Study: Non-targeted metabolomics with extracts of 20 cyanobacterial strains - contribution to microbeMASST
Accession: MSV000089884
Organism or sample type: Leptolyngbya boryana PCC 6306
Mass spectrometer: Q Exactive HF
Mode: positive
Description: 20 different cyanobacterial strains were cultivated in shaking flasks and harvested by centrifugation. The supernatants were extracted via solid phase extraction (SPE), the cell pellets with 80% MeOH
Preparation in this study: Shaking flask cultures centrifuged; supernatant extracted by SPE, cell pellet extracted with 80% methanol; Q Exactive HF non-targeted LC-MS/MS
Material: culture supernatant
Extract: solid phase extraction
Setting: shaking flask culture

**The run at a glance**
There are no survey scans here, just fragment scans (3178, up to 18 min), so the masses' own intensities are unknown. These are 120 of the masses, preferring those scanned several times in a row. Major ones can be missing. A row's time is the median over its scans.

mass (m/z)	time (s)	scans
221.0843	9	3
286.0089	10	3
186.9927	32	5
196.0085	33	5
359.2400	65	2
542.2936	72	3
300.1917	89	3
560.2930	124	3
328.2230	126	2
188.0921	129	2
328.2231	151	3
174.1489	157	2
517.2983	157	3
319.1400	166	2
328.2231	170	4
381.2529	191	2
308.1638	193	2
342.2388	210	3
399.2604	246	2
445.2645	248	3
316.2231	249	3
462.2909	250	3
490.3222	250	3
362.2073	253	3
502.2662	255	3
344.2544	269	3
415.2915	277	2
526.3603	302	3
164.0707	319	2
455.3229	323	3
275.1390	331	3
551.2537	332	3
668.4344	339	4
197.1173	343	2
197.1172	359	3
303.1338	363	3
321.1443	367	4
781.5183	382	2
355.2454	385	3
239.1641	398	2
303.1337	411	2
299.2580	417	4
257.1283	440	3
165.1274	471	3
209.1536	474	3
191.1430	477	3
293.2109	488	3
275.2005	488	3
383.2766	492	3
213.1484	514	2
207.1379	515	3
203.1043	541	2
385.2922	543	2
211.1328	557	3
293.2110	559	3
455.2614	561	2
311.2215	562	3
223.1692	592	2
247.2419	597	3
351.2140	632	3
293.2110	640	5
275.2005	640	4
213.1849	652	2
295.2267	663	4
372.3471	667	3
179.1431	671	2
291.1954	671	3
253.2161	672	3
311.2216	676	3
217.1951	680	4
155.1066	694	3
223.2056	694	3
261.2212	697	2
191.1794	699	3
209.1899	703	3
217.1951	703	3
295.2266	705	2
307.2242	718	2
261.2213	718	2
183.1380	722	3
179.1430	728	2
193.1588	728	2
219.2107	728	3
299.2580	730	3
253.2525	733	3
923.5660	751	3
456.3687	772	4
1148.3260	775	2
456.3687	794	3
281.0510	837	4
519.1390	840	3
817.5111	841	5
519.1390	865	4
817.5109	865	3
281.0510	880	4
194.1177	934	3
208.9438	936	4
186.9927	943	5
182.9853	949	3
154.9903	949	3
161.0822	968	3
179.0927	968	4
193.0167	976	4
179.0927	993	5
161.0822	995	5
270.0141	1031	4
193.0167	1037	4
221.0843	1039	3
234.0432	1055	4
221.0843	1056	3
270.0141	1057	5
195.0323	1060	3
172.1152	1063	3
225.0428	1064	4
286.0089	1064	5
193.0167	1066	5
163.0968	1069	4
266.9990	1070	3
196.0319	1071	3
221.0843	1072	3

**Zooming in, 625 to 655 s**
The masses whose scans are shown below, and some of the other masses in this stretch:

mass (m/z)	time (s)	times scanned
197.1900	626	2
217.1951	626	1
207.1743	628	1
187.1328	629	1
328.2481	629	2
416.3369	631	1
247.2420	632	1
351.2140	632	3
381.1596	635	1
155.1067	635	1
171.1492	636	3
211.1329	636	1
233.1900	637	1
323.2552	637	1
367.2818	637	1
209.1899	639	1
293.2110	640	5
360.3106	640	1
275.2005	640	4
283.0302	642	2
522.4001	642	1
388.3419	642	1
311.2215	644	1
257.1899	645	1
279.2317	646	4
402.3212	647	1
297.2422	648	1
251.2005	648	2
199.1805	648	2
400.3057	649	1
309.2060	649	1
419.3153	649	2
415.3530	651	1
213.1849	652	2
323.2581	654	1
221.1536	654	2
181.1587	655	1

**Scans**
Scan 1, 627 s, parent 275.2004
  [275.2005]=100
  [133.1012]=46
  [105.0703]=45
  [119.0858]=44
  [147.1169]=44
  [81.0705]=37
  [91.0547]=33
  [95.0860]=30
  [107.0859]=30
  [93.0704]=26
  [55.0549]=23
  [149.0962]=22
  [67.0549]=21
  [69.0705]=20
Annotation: Composition C18H27O2+; not identified further. Likely class: Fatty Acyls.
Fragment ions: 275.2005 = precursor | 149.0962 = C10H13O+ | 147.1169 = C11H15+ | 133.1012 = C10H13+ | 119.0858 = C9H11+ | 107.0859 = C8H11+ | 105.0703 = C8H9+ | 95.0860 = C7H11+ | 93.0704 = C7H9+ | 91.0547 = C7H7+ | 81.0705 = C6H9+ | 69.0705 = C5H9+ | 67.0549 = C5H7+ | 55.0549 = C4H7+

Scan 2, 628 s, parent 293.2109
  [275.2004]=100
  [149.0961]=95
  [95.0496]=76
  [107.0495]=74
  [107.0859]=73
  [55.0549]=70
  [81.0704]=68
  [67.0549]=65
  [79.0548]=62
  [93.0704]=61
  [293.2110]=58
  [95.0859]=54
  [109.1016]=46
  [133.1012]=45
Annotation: Composition C18H29O3+; not identified further.
Fragment ions: 293.2110 = precursor | 275.2004 = C18H27O2+ (H2O lost) | 149.0961 = C10H13O+ | 133.1012 = C10H13+ | 109.1016 = C8H13+ | 107.0859 = C8H11+ | 107.0495 = C7H7O+ | 95.0859 = C7H11+ | 95.0496 = C6H7O+ | 93.0704 = C7H9+ | 81.0704 = C6H9+ | 79.0548 = C6H7+ | 67.0549 = C5H7+ | 55.0549 = C4H7+

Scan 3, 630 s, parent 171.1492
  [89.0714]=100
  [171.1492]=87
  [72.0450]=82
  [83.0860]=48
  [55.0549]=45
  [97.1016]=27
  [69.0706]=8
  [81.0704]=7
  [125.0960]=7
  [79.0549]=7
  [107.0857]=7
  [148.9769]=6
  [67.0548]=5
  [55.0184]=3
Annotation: Likely formula C9H18N2O ([M+H]+, ion C9H19N2O+).
Fragment ions: 171.1492 = precursor | 125.0960 = C8H13O+ (CH6N2 lost) | 107.0857 = C8H11+ | 97.1016 = C7H13+ (C2H6N2O lost) | 89.0714 = C3H9N2O+ (C6H10 lost) | 83.0860 = C6H11+ (C3H8N2O lost) | 81.0704 = C6H9+ (C3H10N2O lost) | 79.0549 = C6H7+ | 72.0450 = C3H6NO+ (C6H13N lost) | 69.0706 = C5H9+ | 67.0548 = C5H7+ | 55.0549 = C4H7+
Possible structures for C9H18N2O [M+H]+ (probability): 3-Cyclohexyl-1,1-dimethylurea, CN(C)C(=O)NC1CCCCC1: 0.48 | not listed: 0.52

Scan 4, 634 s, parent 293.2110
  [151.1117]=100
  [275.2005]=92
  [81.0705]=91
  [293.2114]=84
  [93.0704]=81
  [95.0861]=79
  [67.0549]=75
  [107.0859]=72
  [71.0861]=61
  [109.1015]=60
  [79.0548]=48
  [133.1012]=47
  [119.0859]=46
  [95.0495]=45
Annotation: Composition C18H29O3+; not identified further. Likely class: Fatty Acyls.
Fragment ions: 293.2114 = precursor | 275.2005 = C18H27O2+ (H2O lost) | 151.1117 = C10H15O+ | 133.1012 = C10H13+ | 119.0859 = C9H11+ | 109.1015 = C8H13+ | 107.0859 = C8H11+ | 95.0861 = C7H11+ | 95.0495 = C6H7O+ | 93.0704 = C7H9+ | 81.0705 = C6H9+ | 79.0548 = C6H7+ | 71.0861 = C5H11+ | 67.0549 = C5H7+

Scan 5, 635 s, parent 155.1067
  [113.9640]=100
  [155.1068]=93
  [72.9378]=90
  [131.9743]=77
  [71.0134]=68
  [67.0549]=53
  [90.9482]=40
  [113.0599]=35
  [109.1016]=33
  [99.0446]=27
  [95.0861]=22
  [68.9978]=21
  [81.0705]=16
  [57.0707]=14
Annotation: Likely formula C9H14O2 ([M+H]+, ion C9H15O2+).
Fragment ions: 155.1068 = precursor | 113.0599 = C6H9O2+ (C3H6 lost) | 109.1016 = C8H13+ (CH2O2 lost) | 99.0446 = C5H7O2+ (C4H8 lost) | 95.0861 = C7H11+ (C2H4O2 lost) | 81.0705 = C6H9+ (C3H6O2 lost) | 71.0134 = C3H3O2+ (C6H12 lost) | 68.9978 = C3HO2+ (C6H14 lost) | 67.0549 = C5H7+ (C4H8O2 lost) | 57.0707 = C4H9+ (C5H6O2 lost)

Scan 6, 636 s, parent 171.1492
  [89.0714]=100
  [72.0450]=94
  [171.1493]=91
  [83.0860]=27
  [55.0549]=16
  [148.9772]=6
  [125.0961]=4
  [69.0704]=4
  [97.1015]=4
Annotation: Likely formula C9H18N2O ([M+H]+, ion C9H19N2O+).
Fragment ions: 171.1493 = precursor | 125.0961 = C8H13O+ (CH6N2 lost) | 89.0714 = C3H9N2O+ (C6H10 lost) | 83.0860 = C6H11+ (C3H8N2O lost) | 72.0450 = C3H6NO+ (C6H13N lost) | 55.0549 = C4H7+
Possible structures for C9H18N2O [M+H]+ (probability): 3-Cyclohexyl-1,1-dimethylurea, CN(C)C(=O)NC1CCCCC1: 0.49 | not listed: 0.51

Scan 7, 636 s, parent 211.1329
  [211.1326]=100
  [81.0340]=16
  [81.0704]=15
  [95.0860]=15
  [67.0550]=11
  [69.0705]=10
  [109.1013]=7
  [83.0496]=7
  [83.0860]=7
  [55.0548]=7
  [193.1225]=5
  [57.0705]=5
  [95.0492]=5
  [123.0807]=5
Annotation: Composition C12H19O3+; not identified further.
Fragment ions: 211.1326 = precursor | 193.1225 = C12H17O2+ (H2O lost) | 123.0807 = C8H11O+ (C4H8O2 lost) | 109.1013 = C8H13+ | 95.0860 = C7H11+ | 95.0492 = C6H7O+ | 83.0860 = C6H11+ | 83.0496 = C5H7O+ | 81.0704 = C6H9+ | 81.0340 = C5H5O+ | 69.0705 = C5H9+ | 67.0550 = C5H7+ | 57.0705 = C4H9+ | 55.0548 = C4H7+

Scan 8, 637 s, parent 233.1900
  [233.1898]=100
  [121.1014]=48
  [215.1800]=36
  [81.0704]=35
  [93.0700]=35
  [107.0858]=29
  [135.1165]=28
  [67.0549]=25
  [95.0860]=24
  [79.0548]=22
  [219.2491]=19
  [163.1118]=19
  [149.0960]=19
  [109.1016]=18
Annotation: Composition C16H25O+; not identified further.
Fragment ions: 233.1898 = precursor | 215.1800 = C16H23+ (H2O lost) | 163.1118 = C11H15O+ (C5H10 lost) | 149.0960 = C10H13O+ (C6H12 lost) | 135.1165 = C10H15+ (C6H10O lost) | 121.1014 = C9H13+ | 109.1016 = C8H13+ | 107.0858 = C8H11+ | 95.0860 = C7H11+ | 93.0700 = C7H9+ | 81.0704 = C6H9+ | 79.0548 = C6H7+ | 67.0549 = C5H7+

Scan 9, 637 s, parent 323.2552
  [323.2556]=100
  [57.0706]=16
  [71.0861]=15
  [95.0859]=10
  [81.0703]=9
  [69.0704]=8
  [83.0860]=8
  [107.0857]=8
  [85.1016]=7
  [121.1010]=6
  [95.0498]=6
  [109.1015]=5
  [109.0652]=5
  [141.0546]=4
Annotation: Low-mass fragments fit 109.1015 C8H13+, 109.0652 C7H9O+, 107.0857 C8H11+, 95.0859 C7H11+, 95.0498 C6H7O+, 85.1016 C6H13+, 83.0860 C6H11+, 81.0703 C6H9+, 71.0861 C5H11+, 69.0704 C5H9+.

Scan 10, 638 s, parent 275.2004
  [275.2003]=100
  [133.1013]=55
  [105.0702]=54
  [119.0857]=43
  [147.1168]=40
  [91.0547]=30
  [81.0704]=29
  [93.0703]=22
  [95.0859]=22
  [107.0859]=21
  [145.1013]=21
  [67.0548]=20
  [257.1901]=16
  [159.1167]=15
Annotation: Composition C18H27O2+; not identified further. Likely class: Fatty Acyls.
Fragment ions: 275.2003 = precursor | 257.1901 = C18H25O+ (H2O lost) | 159.1167 = C12H15+ | 147.1168 = C11H15+ | 145.1013 = C11H13+ | 133.1013 = C10H13+ | 119.0857 = C9H11+ | 107.0859 = C8H11+ | 105.0702 = C8H9+ | 95.0859 = C7H11+ | 93.0703 = C7H9+ | 91.0547 = C7H7+ | 81.0704 = C6H9+ | 67.0548 = C5H7+

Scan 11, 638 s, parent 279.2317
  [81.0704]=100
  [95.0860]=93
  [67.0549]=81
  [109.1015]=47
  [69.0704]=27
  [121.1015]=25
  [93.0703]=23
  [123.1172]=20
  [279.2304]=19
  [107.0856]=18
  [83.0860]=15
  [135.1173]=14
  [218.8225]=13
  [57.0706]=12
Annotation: Composition C18H31O2+; not identified further. Likely class: Fatty Acyls.
Fragment ions: 279.2304 = precursor | 135.1173 = C10H15+ | 123.1172 = C9H15+ | 121.1015 = C9H13+ | 109.1015 = C8H13+ | 107.0856 = C8H11+ | 95.0860 = C7H11+ | 93.0703 = C7H9+ | 83.0860 = C6H11+ | 81.0704 = C6H9+ | 69.0704 = C5H9+ | 67.0549 = C5H7+ | 57.0706 = C4H9+

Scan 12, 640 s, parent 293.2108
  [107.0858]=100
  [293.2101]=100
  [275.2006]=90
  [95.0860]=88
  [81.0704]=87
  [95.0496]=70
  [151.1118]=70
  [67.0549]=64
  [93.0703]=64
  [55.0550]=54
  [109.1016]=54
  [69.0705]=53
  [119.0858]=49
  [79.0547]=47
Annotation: [M+H-2H2O]+ of FA 18:2;O3, C18H32O5; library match, given at the level the spectrum supports. Class: fatty acid.
Fragment ions: 293.2101 = precursor | 275.2006 = C18H27O2+ (H2O lost) | 151.1118 = C10H15O+ | 119.0858 = C9H11+ | 109.1016 = C8H13+ | 107.0858 = C8H11+ | 95.0860 = C7H11+ | 95.0496 = C6H7O+ | 93.0703 = C7H9+ | 81.0704 = C6H9+ | 79.0547 = C6H7+ | 69.0705 = C5H9+ | 67.0549 = C5H7+ | 55.0550 = C4H7+

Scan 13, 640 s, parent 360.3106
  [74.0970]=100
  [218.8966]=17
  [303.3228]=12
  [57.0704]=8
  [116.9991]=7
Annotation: Best ion formula, uncertain: C20H42NO4+.
Fragment ions: 74.0970 = C4H12N+ | 57.0704 = C4H9+

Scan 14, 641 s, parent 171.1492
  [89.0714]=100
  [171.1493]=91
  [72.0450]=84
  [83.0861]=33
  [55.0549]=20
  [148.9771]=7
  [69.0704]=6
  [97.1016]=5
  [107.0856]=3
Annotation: Likely formula C9H18N2O ([M+H]+, ion C9H19N2O+).
Fragment ions: 171.1493 = precursor | 97.1016 = C7H13+ (C2H6N2O lost) | 89.0714 = C3H9N2O+ (C6H10 lost) | 83.0861 = C6H11+ (C3H8N2O lost) | 72.0450 = C3H6NO+ (C6H13N lost) | 69.0704 = C5H9+ | 55.0549 = C4H7+
Possible structures for C9H18N2O [M+H]+ (probability): 3-Cyclohexyl-1,1-dimethylurea, CN(C)C(=O)NC1CCCCC1: 0.28 | not listed: 0.72

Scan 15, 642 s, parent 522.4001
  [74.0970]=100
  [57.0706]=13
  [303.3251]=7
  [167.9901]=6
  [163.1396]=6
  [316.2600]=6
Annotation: Candidate ion formulas, none certain: C27H56NO8+, score 0.32. Low-mass fragments fit 74.0970 C4H12N+.

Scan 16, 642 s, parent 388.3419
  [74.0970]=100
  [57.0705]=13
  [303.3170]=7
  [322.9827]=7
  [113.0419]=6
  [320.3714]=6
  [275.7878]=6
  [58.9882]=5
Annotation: Best ion formula, uncertain: C22H46NO4+. Another ion of the same compound would help confirm this.
Fragment ions: 74.0970 = C4H12N+ | 57.0705 = C4H9+

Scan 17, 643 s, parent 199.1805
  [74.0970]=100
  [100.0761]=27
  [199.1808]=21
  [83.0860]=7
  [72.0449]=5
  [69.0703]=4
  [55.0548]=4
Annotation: Likely formula C11H22N2O ([M+H]+, ion C11H23N2O+). Likely class: Organic carbonic acids and derivatives.
Fragment ions: 199.1808 = precursor | 100.0761 = C5H10NO+ (C6H13N lost) | 83.0860 = C6H11+ | 74.0970 = C4H12N+ | 72.0449 = C3H6NO+ | 69.0703 = C5H9+
Possible structures for C11H22N2O [M+H]+ (probability): 3-cyclohexyl-1,1-diethylurea, CCN(CC)C(=O)NC1CCCCC1: 0.20 | not listed: 0.80

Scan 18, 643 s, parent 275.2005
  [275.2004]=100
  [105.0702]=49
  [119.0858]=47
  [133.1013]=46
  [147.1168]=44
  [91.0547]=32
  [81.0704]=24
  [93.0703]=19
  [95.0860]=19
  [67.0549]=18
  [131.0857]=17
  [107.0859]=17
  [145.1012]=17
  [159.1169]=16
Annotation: Composition C18H27O2+; not identified further. Likely class: Fatty Acyls.
Fragment ions: 275.2004 = precursor | 159.1169 = C12H15+ | 147.1168 = C11H15+ | 145.1012 = C11H13+ | 133.1013 = C10H13+ | 131.0857 = C10H11+ | 119.0858 = C9H11+ | 107.0859 = C8H11+ | 105.0702 = C8H9+ | 95.0860 = C7H11+ | 93.0703 = C7H9+ | 91.0547 = C7H7+ | 81.0704 = C6H9+ | 67.0549 = C5H7+

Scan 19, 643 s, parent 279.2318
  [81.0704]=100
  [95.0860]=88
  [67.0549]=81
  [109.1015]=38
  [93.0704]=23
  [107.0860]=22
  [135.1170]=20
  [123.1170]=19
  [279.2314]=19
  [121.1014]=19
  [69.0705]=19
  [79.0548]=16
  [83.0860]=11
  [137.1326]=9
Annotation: Composition C18H31O2+; not identified further. Likely class: Fatty Acyls.
Fragment ions: 279.2314 = precursor | 137.1326 = C10H17+ | 135.1170 = C10H15+ | 123.1170 = C9H15+ | 121.1014 = C9H13+ | 109.1015 = C8H13+ | 107.0860 = C8H11+ | 95.0860 = C7H11+ | 93.0704 = C7H9+ | 83.0860 = C6H11+ | 81.0704 = C6H9+ | 79.0548 = C6H7+ | 69.0705 = C5H9+ | 67.0549 = C5H7+

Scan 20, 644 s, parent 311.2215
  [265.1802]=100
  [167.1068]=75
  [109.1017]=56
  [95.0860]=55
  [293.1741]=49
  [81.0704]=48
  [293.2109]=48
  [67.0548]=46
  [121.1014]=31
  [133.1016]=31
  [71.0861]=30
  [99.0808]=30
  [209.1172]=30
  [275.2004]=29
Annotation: Elutes with scan 12, and together they fit one molecule, C18H32O5, as [M+H-2H2O]+ there and [M+H-H2O]+ here. That would make the ion C18H31O4+.
Fragment ions: 275.2004 = C18H27O2+ (2 H2O lost) | 167.1068 = C10H15O2+ | 133.1016 = C10H13+ | 121.1014 = C9H13+ | 109.1017 = C8H13+ | 99.0808 = C6H11O+ | 95.0860 = C7H11+ | 81.0704 = C6H9+ | 71.0861 = C5H11+ | 67.0548 = C5H7+

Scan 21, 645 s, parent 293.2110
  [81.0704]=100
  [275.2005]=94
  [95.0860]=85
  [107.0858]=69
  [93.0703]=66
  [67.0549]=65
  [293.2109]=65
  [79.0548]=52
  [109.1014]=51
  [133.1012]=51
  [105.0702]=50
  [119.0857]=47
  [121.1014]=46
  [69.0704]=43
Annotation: Composition C18H29O3+; not identified further. Likely class: Fatty Acyls.
Fragment ions: 293.2109 = precursor | 275.2005 = C18H27O2+ (H2O lost) | 133.1012 = C10H13+ | 121.1014 = C9H13+ | 119.0857 = C9H11+ | 109.1014 = C8H13+ | 107.0858 = C8H11+ | 105.0702 = C8H9+ | 95.0860 = C7H11+ | 93.0703 = C7H9+ | 81.0704 = C6H9+ | 79.0548 = C6H7+ | 69.0704 = C5H9+ | 67.0549 = C5H7+

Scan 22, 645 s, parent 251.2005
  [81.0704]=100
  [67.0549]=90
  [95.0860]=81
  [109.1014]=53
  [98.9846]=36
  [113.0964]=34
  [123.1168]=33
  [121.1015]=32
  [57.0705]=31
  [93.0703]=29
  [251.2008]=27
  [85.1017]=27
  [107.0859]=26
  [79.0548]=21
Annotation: Composition C16H27O2+; not identified further.
Fragment ions: 251.2008 = precursor | 123.1168 = C9H15+ | 121.1015 = C9H13+ | 113.0964 = C7H13O+ | 109.1014 = C8H13+ | 107.0859 = C8H11+ | 95.0860 = C7H11+ | 93.0703 = C7H9+ | 85.1017 = C6H13+ | 81.0704 = C6H9+ | 79.0548 = C6H7+ | 67.0549 = C5H7+ | 57.0705 = C4H9+

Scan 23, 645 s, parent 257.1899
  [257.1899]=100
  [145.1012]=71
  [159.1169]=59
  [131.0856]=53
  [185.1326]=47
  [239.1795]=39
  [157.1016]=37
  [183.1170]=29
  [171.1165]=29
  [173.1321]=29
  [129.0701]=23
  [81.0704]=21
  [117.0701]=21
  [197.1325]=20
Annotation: Composition C18H25O+; not identified further.
Fragment ions: 257.1899 = precursor | 239.1795 = C18H23+ (H2O lost) | 197.1325 = C15H17+ (C3H8O lost) | 185.1326 = C14H17+ (C4H8O lost) | 183.1170 = C14H15+ (C4H10O lost) | 173.1321 = C13H17+ (C5H8O lost) | 171.1165 = C13H15+ (C5H10O lost) | 159.1169 = C12H15+ (C6H10O lost) | 157.1016 = C12H13+ | 145.1012 = C11H13+ | 131.0856 = C10H11+ | 129.0701 = C10H9+ | 117.0701 = C9H9+ | 81.0704 = C6H9+

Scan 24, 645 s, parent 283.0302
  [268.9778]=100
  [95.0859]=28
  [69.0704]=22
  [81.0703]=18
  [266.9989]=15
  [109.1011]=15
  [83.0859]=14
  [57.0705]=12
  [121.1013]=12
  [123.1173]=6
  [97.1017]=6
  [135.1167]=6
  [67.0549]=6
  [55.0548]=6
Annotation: Low-mass fragments fit 81.0703 C6H9+, 69.0704 C5H9+, 67.0549 C5H7+, 57.0705 C4H9+, 55.0548 C4H7+.

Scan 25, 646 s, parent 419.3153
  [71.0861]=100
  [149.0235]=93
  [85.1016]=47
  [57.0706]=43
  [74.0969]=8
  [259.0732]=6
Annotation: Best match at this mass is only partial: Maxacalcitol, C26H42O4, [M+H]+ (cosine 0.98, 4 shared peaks). Candidate ion formulas, none certain: C26H43O4+, score 0.83. Top candidate: [M+H]+ of C26H42O4. If C26H43O4+: peaks explained: 149.0235 C8H5O3+, 85.1016 C6H13+, 71.0861 C5H11+, 57.0706 C4H9+.

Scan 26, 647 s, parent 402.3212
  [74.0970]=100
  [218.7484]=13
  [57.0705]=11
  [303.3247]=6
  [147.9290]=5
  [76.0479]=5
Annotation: Best ion formula, uncertain: C22H44NO5+.
Fragment ions: 74.0970 = C4H12N+ | 57.0705 = C4H9+

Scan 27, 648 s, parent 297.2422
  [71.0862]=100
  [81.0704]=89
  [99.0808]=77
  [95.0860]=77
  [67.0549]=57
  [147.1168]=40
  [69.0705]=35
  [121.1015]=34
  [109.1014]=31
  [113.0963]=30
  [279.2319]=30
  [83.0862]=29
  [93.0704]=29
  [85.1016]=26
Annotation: Composition C18H33O3+; not identified further.
Fragment ions: 279.2319 = C18H31O2+ (H2O lost) | 147.1168 = C11H15+ | 121.1015 = C9H13+ | 113.0963 = C7H13O+ | 109.1014 = C8H13+ | 99.0808 = C6H11O+ | 95.0860 = C7H11+ | 93.0704 = C7H9+ | 85.1016 = C6H13+ | 83.0862 = C6H11+ | 81.0704 = C6H9+ | 71.0862 = C5H11+ | 69.0705 = C5H9+ | 67.0549 = C5H7+

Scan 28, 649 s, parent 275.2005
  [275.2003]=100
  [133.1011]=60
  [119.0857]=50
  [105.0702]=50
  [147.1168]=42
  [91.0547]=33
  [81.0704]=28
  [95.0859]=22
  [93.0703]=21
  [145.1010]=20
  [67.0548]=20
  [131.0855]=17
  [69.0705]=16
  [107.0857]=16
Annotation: Composition C18H27O2+; not identified further. Likely class: Fatty Acyls.
Fragment ions: 275.2003 = precursor | 147.1168 = C11H15+ | 145.1010 = C11H13+ | 133.1011 = C10H13+ | 131.0855 = C10H11+ | 119.0857 = C9H11+ | 107.0857 = C8H11+ | 105.0702 = C8H9+ | 95.0859 = C7H11+ | 93.0703 = C7H9+ | 91.0547 = C7H7+ | 81.0704 = C6H9+ | 69.0705 = C5H9+ | 67.0548 = C5H7+

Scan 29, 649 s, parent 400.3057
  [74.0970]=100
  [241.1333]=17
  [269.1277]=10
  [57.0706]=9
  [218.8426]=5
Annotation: Best ion formula, uncertain: C22H42NO5+. Another ion of the same compound would help confirm this.
Fragment ions: 74.0970 = C4H12N+ | 57.0706 = C4H9+

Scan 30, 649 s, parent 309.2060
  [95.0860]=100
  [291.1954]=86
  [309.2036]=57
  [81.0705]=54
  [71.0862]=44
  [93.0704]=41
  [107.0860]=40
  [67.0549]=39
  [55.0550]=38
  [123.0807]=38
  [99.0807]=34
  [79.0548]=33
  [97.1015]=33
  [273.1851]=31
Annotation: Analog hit: FA 18:3;O | [M+H]+ | delta +13.9793 | +O -H2. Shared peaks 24, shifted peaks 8. So [M+H]+ of C18H28O4. The scaffold is a hypothesis.
Fragment ions: 309.2036 = precursor | 291.1954 = C18H27O3+ (H2O lost) | 123.0807 = C8H11O+ | 107.0860 = C8H11+ | 99.0807 = C6H11O+ | 97.1015 = C7H13+ | 95.0860 = C7H11+ | 93.0704 = C7H9+ | 81.0705 = C6H9+ | 79.0548 = C6H7+ | 71.0862 = C5H11+ | 67.0549 = C5H7+ | 55.0550 = C4H7+

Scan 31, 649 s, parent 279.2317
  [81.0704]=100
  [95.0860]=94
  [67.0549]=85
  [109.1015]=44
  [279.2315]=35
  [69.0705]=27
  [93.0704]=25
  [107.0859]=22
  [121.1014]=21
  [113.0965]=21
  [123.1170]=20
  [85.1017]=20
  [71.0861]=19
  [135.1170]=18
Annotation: Composition C18H31O2+; not identified further. Likely class: Fatty Acyls.
Fragment ions: 279.2315 = precursor | 135.1170 = C10H15+ | 123.1170 = C9H15+ | 121.1014 = C9H13+ | 113.0965 = C7H13O+ | 109.1015 = C8H13+ | 107.0859 = C8H11+ | 95.0860 = C7H11+ | 93.0704 = C7H9+ | 85.1017 = C6H13+ | 81.0704 = C6H9+ | 71.0861 = C5H11+ | 69.0705 = C5H9+ | 67.0549 = C5H7+

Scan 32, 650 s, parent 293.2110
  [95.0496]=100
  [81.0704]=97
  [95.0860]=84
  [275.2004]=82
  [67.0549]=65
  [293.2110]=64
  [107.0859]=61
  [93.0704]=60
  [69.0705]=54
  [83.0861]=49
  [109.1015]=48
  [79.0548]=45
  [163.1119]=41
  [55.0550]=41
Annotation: Composition C18H29O3+; not identified further. Likely class: Fatty Acyls.
Fragment ions: 293.2110 = precursor | 275.2004 = C18H27O2+ (H2O lost) | 163.1119 = C11H15O+ | 109.1015 = C8H13+ | 107.0859 = C8H11+ | 95.0860 = C7H11+ | 95.0496 = C6H7O+ | 93.0704 = C7H9+ | 83.0861 = C6H11+ | 81.0704 = C6H9+ | 79.0548 = C6H7+ | 69.0705 = C5H9+ | 67.0549 = C5H7+ | 55.0550 = C4H7+

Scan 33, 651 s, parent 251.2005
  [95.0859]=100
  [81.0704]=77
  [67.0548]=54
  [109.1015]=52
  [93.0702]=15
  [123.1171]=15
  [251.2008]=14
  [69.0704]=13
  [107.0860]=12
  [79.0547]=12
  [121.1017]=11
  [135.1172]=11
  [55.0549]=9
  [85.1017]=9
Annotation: Composition C16H27O2+; not identified further. Likely class: Fatty Acyls.
Fragment ions: 251.2008 = precursor | 135.1172 = C10H15+ | 123.1171 = C9H15+ | 121.1017 = C9H13+ | 109.1015 = C8H13+ | 107.0860 = C8H11+ | 95.0859 = C7H11+ | 93.0702 = C7H9+ | 85.1017 = C6H13+ | 81.0704 = C6H9+ | 79.0547 = C6H7+ | 69.0704 = C5H9+ | 67.0548 = C5H7+ | 55.0549 = C4H7+

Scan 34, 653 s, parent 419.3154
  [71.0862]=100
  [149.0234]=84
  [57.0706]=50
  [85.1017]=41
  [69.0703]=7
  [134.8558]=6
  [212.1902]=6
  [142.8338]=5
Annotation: Low-mass fragments fit 149.0234 C8H5O3+, 85.1017 C6H13+, 71.0862 C5H11+, 69.0703 C5H9+.

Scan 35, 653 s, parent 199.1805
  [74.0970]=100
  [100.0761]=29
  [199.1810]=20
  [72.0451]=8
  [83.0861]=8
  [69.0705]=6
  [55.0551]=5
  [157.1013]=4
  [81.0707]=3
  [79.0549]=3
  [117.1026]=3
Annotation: Likely formula C11H22N2O ([M+H]+, ion C11H23N2O+). Likely class: Organic carbonic acids and derivatives.
Fragment ions: 199.1810 = precursor | 100.0761 = C5H10NO+ (C6H13N lost) | 83.0861 = C6H11+ | 74.0970 = C4H12N+ | 72.0451 = C3H6NO+ | 69.0705 = C5H9+ | 55.0551 = C4H7+
Possible structures for C11H22N2O [M+H]+ (probability): 3-cyclohexyl-1,1-diethylurea, CCN(CC)C(=O)NC1CCCCC1: 0.20 | not listed: 0.80

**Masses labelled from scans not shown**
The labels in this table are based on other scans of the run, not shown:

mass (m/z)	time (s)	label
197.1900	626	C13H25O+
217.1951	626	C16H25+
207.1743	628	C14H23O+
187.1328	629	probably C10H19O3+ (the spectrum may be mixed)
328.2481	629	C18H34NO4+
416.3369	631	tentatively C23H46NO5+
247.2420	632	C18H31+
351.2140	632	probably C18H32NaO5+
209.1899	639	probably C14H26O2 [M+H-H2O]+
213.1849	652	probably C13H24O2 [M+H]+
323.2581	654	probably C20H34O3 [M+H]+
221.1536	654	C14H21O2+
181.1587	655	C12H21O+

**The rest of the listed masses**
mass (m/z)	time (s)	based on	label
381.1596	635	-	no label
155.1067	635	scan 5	probably C9H14O2 [M+H]+
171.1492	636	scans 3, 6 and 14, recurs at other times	probably C9H18N2O [M+H]+ (perhaps background, or a peak's tail)
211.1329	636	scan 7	C12H19O3+
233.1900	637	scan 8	C16H25O+
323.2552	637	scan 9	no label
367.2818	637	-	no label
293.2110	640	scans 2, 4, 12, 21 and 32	putatively FA 18:2;O3, C18H32O5 [M+H-2H2O]+
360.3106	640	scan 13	tentatively C20H42NO4+
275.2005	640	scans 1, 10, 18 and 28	C18H27O2+
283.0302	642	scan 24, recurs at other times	no label (perhaps background, or a peak's tail)
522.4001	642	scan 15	no label
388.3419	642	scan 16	tentatively C22H46NO4+
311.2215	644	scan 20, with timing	probably [M+H-H2O]+ of the molecule that gives 293.2110 (putatively FA 18:2;O3)
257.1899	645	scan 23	C18H25O+
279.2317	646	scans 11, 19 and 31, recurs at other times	C18H31O2+ (perhaps background, or a peak's tail)
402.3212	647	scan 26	tentatively C22H44NO5+
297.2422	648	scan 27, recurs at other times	C18H33O3+ (perhaps background, or a peak's tail)
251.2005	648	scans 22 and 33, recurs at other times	C16H27O2+ (perhaps background, or a peak's tail)
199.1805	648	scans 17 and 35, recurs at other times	probably C11H22N2O [M+H]+ (perhaps background, or a peak's tail)
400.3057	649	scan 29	tentatively C22H42NO5+
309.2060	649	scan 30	probably C18H28O4 [M+H]+
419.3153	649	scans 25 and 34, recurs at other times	no label (perhaps background, or a peak's tail)
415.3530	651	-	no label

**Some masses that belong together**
- At 640 s, 2 masses probably come from one molecule, putatively FA 18:2;O3 (C18H32O5): 293.2110 [M+H-2H2O]+ and 311.2215 [M+H-H2O]+.